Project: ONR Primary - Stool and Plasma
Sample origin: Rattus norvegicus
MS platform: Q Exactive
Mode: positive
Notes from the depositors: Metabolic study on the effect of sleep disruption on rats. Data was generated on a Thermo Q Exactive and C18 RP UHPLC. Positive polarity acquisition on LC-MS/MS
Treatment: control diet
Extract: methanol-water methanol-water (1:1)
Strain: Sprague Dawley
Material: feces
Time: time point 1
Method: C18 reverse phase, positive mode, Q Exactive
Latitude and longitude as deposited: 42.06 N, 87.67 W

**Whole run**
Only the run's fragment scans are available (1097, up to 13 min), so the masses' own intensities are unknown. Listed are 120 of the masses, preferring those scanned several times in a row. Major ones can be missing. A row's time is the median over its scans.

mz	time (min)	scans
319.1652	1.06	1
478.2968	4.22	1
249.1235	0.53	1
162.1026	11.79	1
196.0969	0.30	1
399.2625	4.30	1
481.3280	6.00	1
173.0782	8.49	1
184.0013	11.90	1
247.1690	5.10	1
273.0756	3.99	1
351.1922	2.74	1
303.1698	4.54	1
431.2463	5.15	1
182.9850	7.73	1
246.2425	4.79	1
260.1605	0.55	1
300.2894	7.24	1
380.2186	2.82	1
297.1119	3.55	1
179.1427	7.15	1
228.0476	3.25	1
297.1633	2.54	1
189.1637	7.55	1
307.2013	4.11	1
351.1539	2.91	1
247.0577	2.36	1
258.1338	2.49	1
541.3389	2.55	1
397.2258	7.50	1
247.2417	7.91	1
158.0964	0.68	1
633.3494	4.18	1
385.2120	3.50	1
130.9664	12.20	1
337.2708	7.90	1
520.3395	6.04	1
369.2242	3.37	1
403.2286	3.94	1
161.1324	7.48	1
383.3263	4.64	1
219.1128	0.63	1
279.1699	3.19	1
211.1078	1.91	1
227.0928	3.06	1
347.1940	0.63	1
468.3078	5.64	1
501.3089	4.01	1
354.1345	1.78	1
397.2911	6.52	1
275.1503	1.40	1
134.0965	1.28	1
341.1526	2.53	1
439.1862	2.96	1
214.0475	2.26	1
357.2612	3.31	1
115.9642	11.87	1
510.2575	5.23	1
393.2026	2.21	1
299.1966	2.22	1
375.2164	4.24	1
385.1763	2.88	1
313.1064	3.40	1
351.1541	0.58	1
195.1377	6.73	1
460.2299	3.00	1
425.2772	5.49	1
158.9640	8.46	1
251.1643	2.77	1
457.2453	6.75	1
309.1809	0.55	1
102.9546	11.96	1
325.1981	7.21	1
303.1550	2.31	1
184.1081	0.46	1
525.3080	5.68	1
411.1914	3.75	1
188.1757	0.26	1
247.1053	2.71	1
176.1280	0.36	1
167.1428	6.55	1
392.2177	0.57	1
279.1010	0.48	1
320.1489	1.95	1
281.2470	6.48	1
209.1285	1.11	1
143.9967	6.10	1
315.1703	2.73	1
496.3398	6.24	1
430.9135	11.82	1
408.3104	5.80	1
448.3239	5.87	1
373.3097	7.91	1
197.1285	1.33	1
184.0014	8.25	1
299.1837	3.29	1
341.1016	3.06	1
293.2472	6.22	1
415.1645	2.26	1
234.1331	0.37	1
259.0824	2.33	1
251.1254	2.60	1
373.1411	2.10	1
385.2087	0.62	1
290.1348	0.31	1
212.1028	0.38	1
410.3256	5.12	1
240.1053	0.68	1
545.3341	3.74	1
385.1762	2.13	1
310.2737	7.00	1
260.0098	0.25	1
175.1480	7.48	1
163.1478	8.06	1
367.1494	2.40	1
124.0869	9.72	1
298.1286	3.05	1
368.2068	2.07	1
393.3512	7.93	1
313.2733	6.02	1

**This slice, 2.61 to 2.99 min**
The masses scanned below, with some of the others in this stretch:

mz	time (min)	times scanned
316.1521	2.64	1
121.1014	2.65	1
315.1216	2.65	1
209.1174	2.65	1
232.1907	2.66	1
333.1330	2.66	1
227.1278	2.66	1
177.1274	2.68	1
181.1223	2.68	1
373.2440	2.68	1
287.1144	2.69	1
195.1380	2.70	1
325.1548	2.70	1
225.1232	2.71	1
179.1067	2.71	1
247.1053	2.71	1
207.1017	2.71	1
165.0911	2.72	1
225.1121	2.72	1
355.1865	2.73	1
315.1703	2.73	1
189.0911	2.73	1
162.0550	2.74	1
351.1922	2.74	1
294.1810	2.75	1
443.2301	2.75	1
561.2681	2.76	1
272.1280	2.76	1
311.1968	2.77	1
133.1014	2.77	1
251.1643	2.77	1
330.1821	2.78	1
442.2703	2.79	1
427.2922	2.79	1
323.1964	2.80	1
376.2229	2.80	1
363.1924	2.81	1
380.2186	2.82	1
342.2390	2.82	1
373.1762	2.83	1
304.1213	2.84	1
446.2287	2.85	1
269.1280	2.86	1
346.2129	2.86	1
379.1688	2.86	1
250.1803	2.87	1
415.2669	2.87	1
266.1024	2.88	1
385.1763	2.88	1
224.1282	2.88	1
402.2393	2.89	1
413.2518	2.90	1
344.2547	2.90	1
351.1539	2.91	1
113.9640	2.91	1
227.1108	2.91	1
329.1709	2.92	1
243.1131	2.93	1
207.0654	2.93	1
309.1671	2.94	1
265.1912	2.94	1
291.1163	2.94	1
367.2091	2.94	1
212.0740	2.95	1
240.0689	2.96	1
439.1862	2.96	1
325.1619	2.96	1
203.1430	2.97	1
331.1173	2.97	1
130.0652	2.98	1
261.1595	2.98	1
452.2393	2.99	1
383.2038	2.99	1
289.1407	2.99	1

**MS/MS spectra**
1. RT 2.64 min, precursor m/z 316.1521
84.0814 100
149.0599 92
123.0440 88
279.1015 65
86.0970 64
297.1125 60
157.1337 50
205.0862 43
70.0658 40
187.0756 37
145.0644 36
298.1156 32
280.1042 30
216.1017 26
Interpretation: Small ions: 157.1337 C8H17N2O+, 123.0440 C7H7O2+, 86.0970 C5H12N+, 84.0814 C5H10N+, 70.0658 C4H8N+. Possible markers: 86.0970 (leucine or isoleucine immonium), 84.0814 (lysine or pipecolate immonium), 70.0658 (proline immonium).

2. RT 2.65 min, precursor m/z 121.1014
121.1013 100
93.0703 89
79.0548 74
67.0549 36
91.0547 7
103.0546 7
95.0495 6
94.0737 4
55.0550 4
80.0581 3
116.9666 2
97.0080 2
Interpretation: Composition C9H13+; not identified further.
Peak assignments: 121.1013 C9H13+ (precursor) | 93.0703 C7H9+ | 91.0547 C7H7+ | 79.0548 C6H7+ | 67.0549 C5H7+

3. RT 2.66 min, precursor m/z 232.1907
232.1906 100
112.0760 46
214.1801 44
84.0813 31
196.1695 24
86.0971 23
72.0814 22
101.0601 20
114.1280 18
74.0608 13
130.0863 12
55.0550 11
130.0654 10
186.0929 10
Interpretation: Ion C12H26NO3+, likely [M+H]+ of C12H25NO3; structure open.
Peak assignments: 232.1906 C12H26NO3+ (precursor) | 214.1801 C12H24NO2+ | 196.1695 C12H22NO+ | 130.0863 C6H12NO2+ | 114.1280 C7H16N+ | 112.0760 C6H10NO+ | 101.0601 C5H9O2+ | 86.0971 C5H12N+ | 84.0813 C5H10N+ | 74.0608 C3H8NO+ | 72.0814 C4H10N+ | 55.0550 C4H7+

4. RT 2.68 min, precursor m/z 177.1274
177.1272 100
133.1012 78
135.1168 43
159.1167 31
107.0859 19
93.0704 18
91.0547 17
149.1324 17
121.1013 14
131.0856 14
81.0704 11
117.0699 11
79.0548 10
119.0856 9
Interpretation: Composition C12H17O+; not identified further.
Peak assignments: 177.1272 C12H17O+ (precursor) | 159.1167 C12H15+ | 149.1324 C11H17+ | 135.1168 C10H15+ | 133.1012 C10H13+ | 131.0856 C10H11+ | 121.1013 C9H13+ | 119.0856 C9H11+ | 117.0699 C9H9+ | 107.0859 C8H11+ | 93.0704 C7H9+ | 91.0547 C7H7+ | 81.0704 C6H9+ | 79.0548 C6H7+

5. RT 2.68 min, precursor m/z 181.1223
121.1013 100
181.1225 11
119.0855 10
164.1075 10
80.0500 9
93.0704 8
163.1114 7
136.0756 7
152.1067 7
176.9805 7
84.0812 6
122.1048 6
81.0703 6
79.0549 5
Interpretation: Composition C11H17O2+; not identified further.
Peak assignments: 181.1225 C11H17O2+ (precursor) | 163.1114 C11H15O+ | 121.1013 C9H13+ | 119.0855 C9H11+ | 93.0704 C7H9+ | 81.0703 C6H9+ | 79.0549 C6H7+
Ranked candidates for C11H16O2 [M+H]+: 0.26 Dihydroactinidiolide, CC1(C)CCCC2(C)OC(=O)C=C12 | 0.09 methyl 2-(6,6-dimethylcyclohexa-1,3-dien-1-yl)acetate, COC(=O)CC1=CC=CCC1(C)C | 0.04 3-(4,4-dimethylcyclohexa-1,5-dien-1-yl)propanoic acid, CC1(C)C=CC(CCC(=O)O)=CC1 | 0.61 none of these

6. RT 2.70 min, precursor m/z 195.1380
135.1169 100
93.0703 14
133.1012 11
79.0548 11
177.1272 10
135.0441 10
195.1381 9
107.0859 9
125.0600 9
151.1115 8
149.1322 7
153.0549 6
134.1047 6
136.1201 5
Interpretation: Composition C12H19O2+; not identified further.
Peak assignments: 195.1381 C12H19O2+ (precursor) | 177.1272 C12H17O+ | 151.1115 C10H15O+ | 149.1322 C11H17+ | 135.1169 C10H15+ | 133.1012 C10H13+ | 125.0600 C7H9O2+ | 107.0859 C8H11+ | 93.0703 C7H9+ | 79.0548 C6H7+

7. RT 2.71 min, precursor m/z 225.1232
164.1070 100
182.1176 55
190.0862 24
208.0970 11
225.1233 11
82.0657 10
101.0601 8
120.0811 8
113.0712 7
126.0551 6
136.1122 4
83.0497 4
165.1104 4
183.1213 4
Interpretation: Ion C11H17N2O3+, likely [M+H]+ of C11H16N2O3; structure open.
Peak assignments: 225.1233 C11H17N2O3+ (precursor) | 208.0970 C11H14NO3+ | 190.0862 C11H12NO2+ | 182.1176 C10H16NO2+ | 164.1070 C10H14NO+ | 136.1122 C9H14N+ | 126.0551 C6H8NO2+ | 120.0811 C8H10N+ | 113.0712 C5H9N2O+ | 101.0601 C5H9O2+ | 83.0497 C5H7O+ | 82.0657 C5H8N+

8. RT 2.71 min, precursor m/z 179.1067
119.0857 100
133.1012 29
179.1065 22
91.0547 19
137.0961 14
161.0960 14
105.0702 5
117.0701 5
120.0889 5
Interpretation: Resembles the [M+H-H2O]+ spectrum of 3-hydroxy-4,6-nonadienoic acid (CCC=CC=CC(O)CC(=O)O, m/z 153.0910); the precursor differs by +C2H2. 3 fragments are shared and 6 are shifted. Ion formula C11H15O2+. Suggests C2H2 more (two carbons and a double bond). The formula is firmer than the structure.
Peak assignments: 179.1065 C11H15O2+ (precursor) | 161.0960 C11H13O+ | 137.0961 C9H13O+ | 133.1012 C10H13+ | 119.0857 C9H11+ | 117.0701 C9H9+ | 105.0702 C8H9+ | 91.0547 C7H7+

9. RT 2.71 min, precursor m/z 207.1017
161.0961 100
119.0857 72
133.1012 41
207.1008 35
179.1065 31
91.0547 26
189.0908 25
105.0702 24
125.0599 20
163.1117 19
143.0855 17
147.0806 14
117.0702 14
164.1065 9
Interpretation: Composition C12H15O3+; not identified further.
Peak assignments: 207.1008 C12H15O3+ (precursor) | 189.0908 C12H13O2+ | 179.1065 C11H15O2+ | 163.1117 C11H15O+ | 161.0961 C11H13O+ | 147.0806 C10H11O+ | 143.0855 C11H11+ | 133.1012 C10H13+ | 125.0599 C7H9O2+ | 119.0857 C9H11+ | 117.0702 C9H9+ | 105.0702 C8H9+ | 91.0547 C7H7+

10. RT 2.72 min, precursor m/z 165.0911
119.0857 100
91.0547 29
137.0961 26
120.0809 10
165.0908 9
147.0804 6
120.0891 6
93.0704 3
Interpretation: Formula only (level 4): ion C10H13O2+; adduct uncertain.
Peak assignments: 165.0908 C10H13O2+ (precursor) | 147.0804 C10H11O+ | 137.0961 C9H13O+ | 119.0857 C9H11+ | 91.0547 C7H7+

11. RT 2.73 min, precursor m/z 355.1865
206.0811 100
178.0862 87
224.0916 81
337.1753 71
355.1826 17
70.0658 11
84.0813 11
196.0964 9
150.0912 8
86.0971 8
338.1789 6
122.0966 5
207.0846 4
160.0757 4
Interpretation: Tentative composition C17H27N2O6+.
Peak assignments: 337.1753 C17H25N2O5+ | 224.0916 C11H14NO4+ | 206.0811 C11H12NO3+ | 196.0964 C10H14NO3+ | 178.0862 C10H12NO2+ | 160.0757 C10H10NO+ | 150.0912 C9H12NO+ | 122.0966 C8H12N+ | 86.0971 C5H12N+ | 84.0813 C5H10N+ | 70.0658 C4H8N+

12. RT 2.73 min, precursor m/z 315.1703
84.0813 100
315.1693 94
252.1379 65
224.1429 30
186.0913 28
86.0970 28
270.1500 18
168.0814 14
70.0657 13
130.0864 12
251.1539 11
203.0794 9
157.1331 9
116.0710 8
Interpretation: Composition C18H23N2O3+; not identified further.
Peak assignments: 315.1693 C18H23N2O3+ (precursor) | 270.1500 C17H20NO2+ | 252.1379 C17H18NO+ | 251.1539 C17H19N2+ | 224.1429 C16H18N+ | 186.0913 C12H12NO+ | 168.0814 C12H10N+ | 157.1331 C8H17N2O+ | 130.0864 C6H12NO2+ | 116.0710 C5H10NO2+ | 86.0970 C5H12N+ | 84.0813 C5H10N+ | 70.0657 C4H8N+

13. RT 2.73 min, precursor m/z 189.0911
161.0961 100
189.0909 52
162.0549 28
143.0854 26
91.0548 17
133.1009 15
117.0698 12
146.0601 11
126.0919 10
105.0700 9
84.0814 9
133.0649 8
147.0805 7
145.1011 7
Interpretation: Composition C12H13O2+; not identified further.
Peak assignments: 189.0909 C12H13O2+ (precursor) | 161.0961 C11H13O+ | 147.0805 C10H11O+ | 145.1011 C11H13+ | 143.0854 C11H11+ | 133.1009 C10H13+ | 133.0649 C9H9O+ | 117.0698 C9H9+ | 105.0700 C8H9+ | 91.0548 C7H7+

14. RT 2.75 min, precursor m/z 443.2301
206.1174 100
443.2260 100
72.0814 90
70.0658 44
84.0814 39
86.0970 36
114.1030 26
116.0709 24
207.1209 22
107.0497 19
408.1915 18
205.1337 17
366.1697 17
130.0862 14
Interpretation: Small ions: 130.0862 C6H12NO2+, 116.0709 C5H10NO2+, 114.1030 C5H12N3+, 107.0497 C7H7O+, 86.0970 C5H12N+, 84.0814 C5H10N+, 72.0814 C4H10N+, 70.0658 C4H8N+. Possible markers: 86.0970 (leucine or isoleucine immonium), 84.0814 (lysine or pipecolate immonium), 70.0658 (proline immonium).

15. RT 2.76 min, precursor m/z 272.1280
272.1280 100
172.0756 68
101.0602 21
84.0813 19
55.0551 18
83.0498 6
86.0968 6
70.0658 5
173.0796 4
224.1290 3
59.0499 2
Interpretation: Composition C16H18NO3+; not identified further.
Peak assignments: 272.1280 C16H18NO3+ (precursor) | 172.0756 C11H10NO+ | 101.0602 C5H9O2+ | 86.0968 C5H12N+ | 84.0813 C5H10N+ | 83.0498 C5H7O+ | 70.0658 C4H8N+ | 55.0551 C4H7+

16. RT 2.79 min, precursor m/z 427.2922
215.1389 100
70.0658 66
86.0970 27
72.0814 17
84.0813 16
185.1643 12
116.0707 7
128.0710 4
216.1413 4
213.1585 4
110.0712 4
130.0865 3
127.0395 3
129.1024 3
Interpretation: Ion C21H39N4O5+, likely [M+H]+ of C21H38N4O5; structure open. Likely class: Polypeptides.
Peak assignments: 215.1389 C10H19N2O3+ | 185.1643 C10H21N2O+ | 128.0710 C6H10NO2+ | 116.0707 C5H10NO2+ | 86.0970 C5H12N+ | 84.0813 C5H10N+ | 72.0814 C4H10N+ | 70.0658 C4H8N+
Ranked candidates for C21H38N4O5 [M+H]+: 0.15 CC(C)CC(NC(=O)C(N)C(C)C)C(=O)N1CCCC1C(=O)NC(C(=O)O)C(C)C | 0.07 CCC(C)C(NC(=O)C(N)C(C)C)C(=O)N1CCCC1C(=O)NC(C(=O)O)C(C)C (in silico) | 0.78 none of these

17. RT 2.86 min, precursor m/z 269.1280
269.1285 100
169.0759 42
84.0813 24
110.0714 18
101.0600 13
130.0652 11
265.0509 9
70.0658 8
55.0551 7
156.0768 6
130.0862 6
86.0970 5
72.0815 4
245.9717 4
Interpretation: Tentative composition C16H17N2O2+. May be an in-source fragment.
Peak assignments: 269.1285 C16H17N2O2+ (precursor) | 169.0759 C11H9N2+ | 130.0862 C6H12NO2+ | 130.0652 C9H8N+ | 101.0600 C5H9O2+ | 84.0813 C5H10N+ | 72.0815 C4H10N+ | 70.0658 C4H8N+ | 55.0551 C4H7+

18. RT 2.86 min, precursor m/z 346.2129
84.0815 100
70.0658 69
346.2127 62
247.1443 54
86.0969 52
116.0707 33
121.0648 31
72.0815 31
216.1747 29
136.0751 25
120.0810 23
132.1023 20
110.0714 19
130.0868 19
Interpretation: Tentative composition C19H28N3O3+. This ion alone may not settle the call.
Peak assignments: 346.2127 C19H28N3O3+ (precursor) | 247.1443 C14H19N2O2+ | 216.1747 C15H22N+ | 136.0751 C8H10NO+ | 132.1023 C6H14NO2+ | 130.0868 C6H12NO2+ | 121.0648 C8H9O+ | 120.0810 C8H10N+ | 116.0707 C5H10NO2+ | 110.0714 C5H8N3+ | 86.0969 C5H12N+ | 84.0815 C5H10N+ | 72.0815 C4H10N+ | 70.0658 C4H8N+

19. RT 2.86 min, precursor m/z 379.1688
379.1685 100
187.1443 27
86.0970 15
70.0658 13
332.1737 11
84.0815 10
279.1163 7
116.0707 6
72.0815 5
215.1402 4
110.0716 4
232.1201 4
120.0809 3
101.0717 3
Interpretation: Small ions: 120.0809 C8H10N+, 116.0707 C5H10NO2+, 110.0716 C5H8N3+, 101.0717 C4H9N2O+, 86.0970 C5H12N+, 84.0815 C5H10N+, 72.0815 C4H10N+, 70.0658 C4H8N+. Possible markers: 110.0716 (histidine immonium), 86.0970 (leucine or isoleucine immonium), 84.0815 (lysine or pipecolate immonium). Tentative formulas, best first: C19H27N2O4S+, score 0.15.

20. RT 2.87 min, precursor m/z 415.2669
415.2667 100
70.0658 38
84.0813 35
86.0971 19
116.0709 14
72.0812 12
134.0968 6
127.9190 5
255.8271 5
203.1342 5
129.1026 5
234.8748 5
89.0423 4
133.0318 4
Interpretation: Small ions: 134.0968 C9H12N+, 129.1026 C6H13N2O+, 116.0709 C5H10NO2+, 86.0971 C5H12N+, 84.0813 C5H10N+, 72.0812 C4H10N+, 70.0658 C4H8N+. Possible markers: 86.0971 (leucine or isoleucine immonium), 84.0813 (lysine or pipecolate immonium), 70.0658 (proline immonium).

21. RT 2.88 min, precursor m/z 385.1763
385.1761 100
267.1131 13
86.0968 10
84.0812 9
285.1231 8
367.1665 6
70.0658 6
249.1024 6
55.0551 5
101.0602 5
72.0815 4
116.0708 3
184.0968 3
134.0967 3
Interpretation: Neutral losses: H2O to 367.1665. Tentative formulas, best first: C21H25N2O5+, score 0.60. If right, neutral C21H24N2O5, [M+H]+. Under C21H25N2O5+: peaks explained: 367.1665 C21H23N2O4+, 285.1231 C16H17N2O3+, 267.1131 C16H15N2O2+, 249.1024 C16H13N2O+, 184.0968 C9H14NO3+, 134.0967 C9H12N+, 116.0708 C5H10NO2+, 101.0602 C5H9O2+, 86.0968 C5H12N+, 84.0812 C5H10N+, 72.0815 C4H10N+, 70.0658 C4H8N+, 55.0551 C4H7+.

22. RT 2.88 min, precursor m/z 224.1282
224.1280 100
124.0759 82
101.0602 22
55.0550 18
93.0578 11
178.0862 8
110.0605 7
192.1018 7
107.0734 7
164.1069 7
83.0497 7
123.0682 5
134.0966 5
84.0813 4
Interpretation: Composition C12H18NO3+; not identified further.
Peak assignments: 224.1280 C12H18NO3+ (precursor) | 192.1018 C11H14NO2+ | 178.0862 C10H12NO2+ | 164.1069 C10H14NO+ | 134.0966 C9H12N+ | 124.0759 C7H10NO+ | 110.0605 C6H8NO+ | 101.0602 C5H9O2+ | 93.0578 C6H7N+• | 84.0813 C5H10N+ | 83.0497 C5H7O+ | 55.0550 C4H7+

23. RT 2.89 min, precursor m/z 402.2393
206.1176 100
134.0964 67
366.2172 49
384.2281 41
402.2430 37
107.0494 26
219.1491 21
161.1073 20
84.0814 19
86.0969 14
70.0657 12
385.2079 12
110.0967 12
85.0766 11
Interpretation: Small ions: 161.1073 C10H13N2+, 134.0964 C9H12N+, 110.0967 C7H12N+, 107.0494 C7H7O+, 86.0969 C5H12N+, 85.0766 C4H9N2+, 84.0814 C5H10N+, 70.0657 C4H8N+. Possible markers: 84.0814 (lysine or pipecolate immonium). Tentative formulas, best first: C22H32N3O4+, score 0.34.

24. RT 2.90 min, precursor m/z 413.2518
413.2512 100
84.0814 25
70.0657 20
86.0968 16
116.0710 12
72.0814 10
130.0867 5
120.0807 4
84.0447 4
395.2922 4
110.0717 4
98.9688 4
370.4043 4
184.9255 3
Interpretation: Small ions: 130.0867 C6H12NO2+, 120.0807 C8H10N+, 116.0710 C5H10NO2+, 110.0717 C5H8N3+, 86.0968 C5H12N+, 84.0814 C5H10N+, 84.0447 C4H6NO+, 72.0814 C4H10N+, 70.0657 C4H8N+. Possible markers: 120.0807 (phenylalanine immonium), 110.0717 (histidine immonium), 86.0968 (leucine or isoleucine immonium).

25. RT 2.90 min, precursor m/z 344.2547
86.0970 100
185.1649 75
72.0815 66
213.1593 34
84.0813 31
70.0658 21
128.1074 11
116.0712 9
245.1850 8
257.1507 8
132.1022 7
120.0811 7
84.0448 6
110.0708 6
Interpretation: Ion C17H34N3O4+, likely [M+H]+ of C17H33N3O4; structure open. Likely class: Polypeptides.
Peak assignments: 257.1507 C12H21N2O4+ | 213.1593 C11H21N2O2+ | 185.1649 C10H21N2O+ | 132.1022 C6H14NO2+ | 128.1074 C7H14NO+ | 120.0811 C8H10N+ | 116.0712 C5H10NO2+ | 110.0708 C5H8N3+ | 86.0970 C5H12N+ | 84.0813 C5H10N+ | 84.0448 C4H6NO+ | 72.0815 C4H10N+ | 70.0658 C4H8N+
Ranked candidates for C17H33N3O4 [M+H]+: 0.06 Val-Ile-Ile, CCC(C)C(NC(=O)C(NC(=O)C(N)C(C)C)C(C)CC)C(=O)O | 0.04 Val-Ile-Leu, CCC(C)C(NC(=O)C(N)C(C)C)C(=O)NC(CC(C)C)C(=O)O | 0.03 Val-Leu-Ile, CCC(C)C(NC(=O)C(CC(C)C)NC(=O)C(N)C(C)C)C(=O)O | 0.87 none of these

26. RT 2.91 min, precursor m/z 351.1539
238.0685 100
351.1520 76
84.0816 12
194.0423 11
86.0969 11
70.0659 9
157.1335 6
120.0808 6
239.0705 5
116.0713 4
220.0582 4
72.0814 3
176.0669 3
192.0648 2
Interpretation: Ion C15H24N2NaO6+, likely [M+Na]+ of C15H24N2O6; structure open. Likely class: Carboxylic acids and derivatives. This ion alone may not settle the call.
Peak assignments: 351.1520 C15H24N2NaO6+ (precursor) | 238.0685 C9H13NNaO5+ | 194.0423 C7H9NNaO4+ | 157.1335 C8H17N2O+ | 120.0808 C8H10N+ | 86.0969 C5H12N+ | 84.0816 C5H10N+ | 70.0659 C4H8N+

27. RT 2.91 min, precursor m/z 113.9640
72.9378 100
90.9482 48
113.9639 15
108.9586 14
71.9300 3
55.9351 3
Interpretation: Likely iron adduct ion: FeC2H4NO+.

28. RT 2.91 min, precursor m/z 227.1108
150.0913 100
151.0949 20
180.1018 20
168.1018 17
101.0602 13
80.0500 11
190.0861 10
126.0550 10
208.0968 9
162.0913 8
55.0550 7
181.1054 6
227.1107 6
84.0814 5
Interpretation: Ion C11H16NO4+, likely [M+H]+ of C11H15NO4; structure open. What was isolated is the M+1 isotope of that ion.

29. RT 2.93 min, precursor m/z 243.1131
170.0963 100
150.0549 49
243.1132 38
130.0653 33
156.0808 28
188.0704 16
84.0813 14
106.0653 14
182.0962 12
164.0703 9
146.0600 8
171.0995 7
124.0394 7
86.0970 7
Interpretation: Tentative composition C14H15N2O2+.
Peak assignments: 243.1132 C14H15N2O2+ (precursor) | 188.0704 C11H10NO2+ | 182.0962 C13H12N+ | 170.0963 C12H12N+ | 164.0703 C9H10NO2+ | 156.0808 C11H10N+ | 150.0549 C8H8NO2+ | 146.0600 C9H8NO+ | 130.0653 C9H8N+ | 124.0394 C6H6NO2+ | 106.0653 C7H8N+ | 84.0813 C5H10N+
Ranked candidates for C14H14N2O2 [M+H]+: 0.13 C=CC1NC(C(=O)O)Cc2c1[nH]c1ccccc21 (in silico) | 0.87 none of these

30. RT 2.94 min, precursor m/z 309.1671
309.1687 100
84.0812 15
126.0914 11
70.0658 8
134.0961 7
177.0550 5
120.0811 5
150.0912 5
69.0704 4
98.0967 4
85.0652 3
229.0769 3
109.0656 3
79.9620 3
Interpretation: Small ions: 134.0961 C9H12N+, 126.0914 C7H12NO+, 120.0811 C8H10N+, 109.0656 C7H9O+, 98.0967 C6H12N+, 85.0652 C5H9O+, 84.0812 C5H10N+, 70.0658 C4H8N+, 69.0704 C5H9+. Possible markers: 120.0811 (phenylalanine immonium), 84.0812 (lysine or pipecolate immonium), 70.0658 (proline immonium).

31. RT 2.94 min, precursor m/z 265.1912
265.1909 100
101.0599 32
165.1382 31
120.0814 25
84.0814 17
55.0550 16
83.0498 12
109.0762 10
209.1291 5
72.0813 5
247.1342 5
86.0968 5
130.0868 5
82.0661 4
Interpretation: Composition C15H25N2O2+; not identified further. This scan alone may not settle the call.
Peak assignments: 265.1909 C15H25N2O2+ (precursor) | 209.1291 C11H17N2O2+ | 165.1382 C10H17N2+ | 130.0868 C6H12NO2+ | 120.0814 C8H10N+ | 109.0762 C6H9N2+ | 101.0599 C5H9O2+ | 86.0968 C5H12N+ | 84.0814 C5H10N+ | 83.0498 C5H7O+ | 82.0661 C5H8N+ | 72.0813 C4H10N+ | 55.0550 C4H7+

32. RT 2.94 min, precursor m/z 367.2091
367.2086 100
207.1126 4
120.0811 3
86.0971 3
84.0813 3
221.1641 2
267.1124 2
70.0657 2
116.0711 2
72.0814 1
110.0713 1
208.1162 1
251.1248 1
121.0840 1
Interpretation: Small ions: 120.0811 C8H10N+, 116.0711 C5H10NO2+, 110.0713 C5H8N3+, 86.0971 C5H12N+, 84.0813 C5H10N+, 72.0814 C4H10N+, 70.0657 C4H8N+. Possible markers: 120.0811 (phenylalanine immonium), 110.0713 (histidine immonium), 86.0971 (leucine or isoleucine immonium).

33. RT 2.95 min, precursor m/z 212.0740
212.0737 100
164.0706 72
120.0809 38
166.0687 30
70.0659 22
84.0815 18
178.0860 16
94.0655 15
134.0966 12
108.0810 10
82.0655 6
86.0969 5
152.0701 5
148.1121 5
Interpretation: Tentative composition C10H14NO2S+.
Peak assignments: 212.0737 C10H14NO2S+ (precursor) | 178.0860 C10H12NO2+ | 166.0687 C9H12NS+ | 164.0706 C9H10NO2+ | 152.0701 C8H10NO2+ | 148.1121 C10H14N+ | 134.0966 C9H12N+ | 120.0809 C8H10N+ | 108.0810 C7H10N+ | 94.0655 C6H8N+ | 84.0815 C5H10N+ | 82.0655 C5H8N+ | 70.0659 C4H8N+

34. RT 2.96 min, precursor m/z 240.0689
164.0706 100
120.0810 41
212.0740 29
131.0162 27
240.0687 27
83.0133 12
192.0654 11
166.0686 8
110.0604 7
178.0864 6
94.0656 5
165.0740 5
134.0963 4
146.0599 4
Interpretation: Tentative composition C11H14NO3S+.
Peak assignments: 240.0687 C11H14NO3S+ (precursor) | 212.0740 C10H14NO2S+ | 192.0654 C10H10NO3+ | 178.0864 C10H12NO2+ | 166.0686 C9H12NS+ | 164.0706 C9H10NO2+ | 134.0963 C9H12N+ | 131.0162 C5H7O2S+ | 120.0810 C8H10N+ | 110.0604 C6H8NO+ | 94.0656 C6H8N+ | 83.0133 C4H3O2+
Ranked candidates for C11H13NO3S [M+H]+: 0.10 CSCCC1C(=O)OCc2ccc(C=O)n21 | 0.90 none of these

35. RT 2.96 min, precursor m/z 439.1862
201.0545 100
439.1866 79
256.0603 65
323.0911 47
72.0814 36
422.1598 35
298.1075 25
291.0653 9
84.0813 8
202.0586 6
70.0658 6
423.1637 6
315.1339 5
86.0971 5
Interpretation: Tentative composition C24H27N2O6+.
Peak assignments: 439.1866 C24H27N2O6+ (precursor) | 422.1598 C24H24NO6+ | 323.0911 C19H15O5+ | 315.1339 C17H19N2O4+ | 298.1075 C17H16NO4+ | 291.0653 C18H11O4+ | 256.0603 C14H10NO4+ | 201.0545 C12H9O3+ | 86.0971 C5H12N+ | 84.0813 C5H10N+ | 72.0814 C4H10N+ | 70.0658 C4H8N+

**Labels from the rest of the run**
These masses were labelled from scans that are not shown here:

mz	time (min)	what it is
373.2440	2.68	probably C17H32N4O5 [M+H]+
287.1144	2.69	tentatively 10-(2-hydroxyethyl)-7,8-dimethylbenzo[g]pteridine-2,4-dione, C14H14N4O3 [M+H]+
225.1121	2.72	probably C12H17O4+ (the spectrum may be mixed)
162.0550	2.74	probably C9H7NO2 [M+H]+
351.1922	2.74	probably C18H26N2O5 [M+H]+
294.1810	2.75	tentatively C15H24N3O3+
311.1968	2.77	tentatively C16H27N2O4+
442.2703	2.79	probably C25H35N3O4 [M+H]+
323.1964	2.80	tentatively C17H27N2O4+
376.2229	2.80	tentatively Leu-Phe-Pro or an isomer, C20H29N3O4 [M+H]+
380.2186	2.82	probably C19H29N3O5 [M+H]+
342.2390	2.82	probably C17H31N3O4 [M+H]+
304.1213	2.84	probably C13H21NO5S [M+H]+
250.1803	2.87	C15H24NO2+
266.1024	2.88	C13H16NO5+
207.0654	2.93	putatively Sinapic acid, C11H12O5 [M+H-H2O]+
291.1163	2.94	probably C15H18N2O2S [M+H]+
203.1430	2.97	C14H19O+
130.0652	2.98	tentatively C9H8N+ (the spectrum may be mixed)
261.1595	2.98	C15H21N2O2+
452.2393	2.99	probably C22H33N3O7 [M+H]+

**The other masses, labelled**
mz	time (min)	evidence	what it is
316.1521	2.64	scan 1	unknown
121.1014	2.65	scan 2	C9H13+
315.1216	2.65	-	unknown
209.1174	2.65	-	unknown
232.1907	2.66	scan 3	probably C12H25NO3 [M+H]+
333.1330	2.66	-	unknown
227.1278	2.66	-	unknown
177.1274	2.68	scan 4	C12H17O+
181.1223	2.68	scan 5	C11H17O2+
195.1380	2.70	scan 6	C12H19O2+
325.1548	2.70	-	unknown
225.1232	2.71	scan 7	probably C11H16N2O3 [M+H]+
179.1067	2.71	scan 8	C11H15O2+
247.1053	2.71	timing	probably [M+Na]+ of the molecule that gives 225.1232 (C11H16N2O3)
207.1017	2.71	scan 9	C12H15O3+
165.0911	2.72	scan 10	C10H13O2+
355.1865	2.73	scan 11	tentatively C17H27N2O6+
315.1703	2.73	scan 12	C18H23N2O3+
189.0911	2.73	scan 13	C12H13O2+
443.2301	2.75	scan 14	unknown
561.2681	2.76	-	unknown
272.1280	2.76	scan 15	C16H18NO3+
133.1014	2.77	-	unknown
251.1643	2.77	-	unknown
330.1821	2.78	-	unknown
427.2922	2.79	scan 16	probably C21H38N4O5 [M+H]+
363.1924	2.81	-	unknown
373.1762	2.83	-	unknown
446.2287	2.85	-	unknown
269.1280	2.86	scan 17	tentatively C16H17N2O2+
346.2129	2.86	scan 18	tentatively C19H28N3O3+
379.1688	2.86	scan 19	unknown
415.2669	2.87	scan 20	unknown
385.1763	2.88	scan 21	unknown
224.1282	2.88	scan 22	C12H18NO3+
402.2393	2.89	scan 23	unknown
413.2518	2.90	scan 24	unknown
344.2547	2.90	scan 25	probably C17H33N3O4 [M+H]+
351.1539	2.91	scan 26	probably C15H24N2O6 [M+Na]+
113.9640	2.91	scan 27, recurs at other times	probably an iron adduct ion (perhaps background, or a peak's tail)
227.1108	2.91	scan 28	perhaps an isotope peak of C11H16NO4+
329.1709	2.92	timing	probably [M+H]+ of the molecule that gives 351.1539 (C15H24N2O6)
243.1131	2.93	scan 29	tentatively C14H15N2O2+
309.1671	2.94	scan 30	unknown
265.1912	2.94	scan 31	probably C15H25N2O2+
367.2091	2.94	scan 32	unknown
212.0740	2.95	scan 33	tentatively C10H14NO2S+
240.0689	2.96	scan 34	tentatively C11H14NO3S+
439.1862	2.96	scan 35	tentatively C24H27N2O6+
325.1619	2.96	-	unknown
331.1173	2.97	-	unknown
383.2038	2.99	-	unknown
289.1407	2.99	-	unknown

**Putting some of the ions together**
- At 2.71 min, 2 masses probably come from one molecule, C11H16N2O3: 225.1232 [M+H]+ and 247.1053 [M+Na]+.
- At 2.91 min, 2 masses probably come from one molecule, C15H24N2O6: 351.1539 [M+Na]+ and 329.1709 [M+H]+.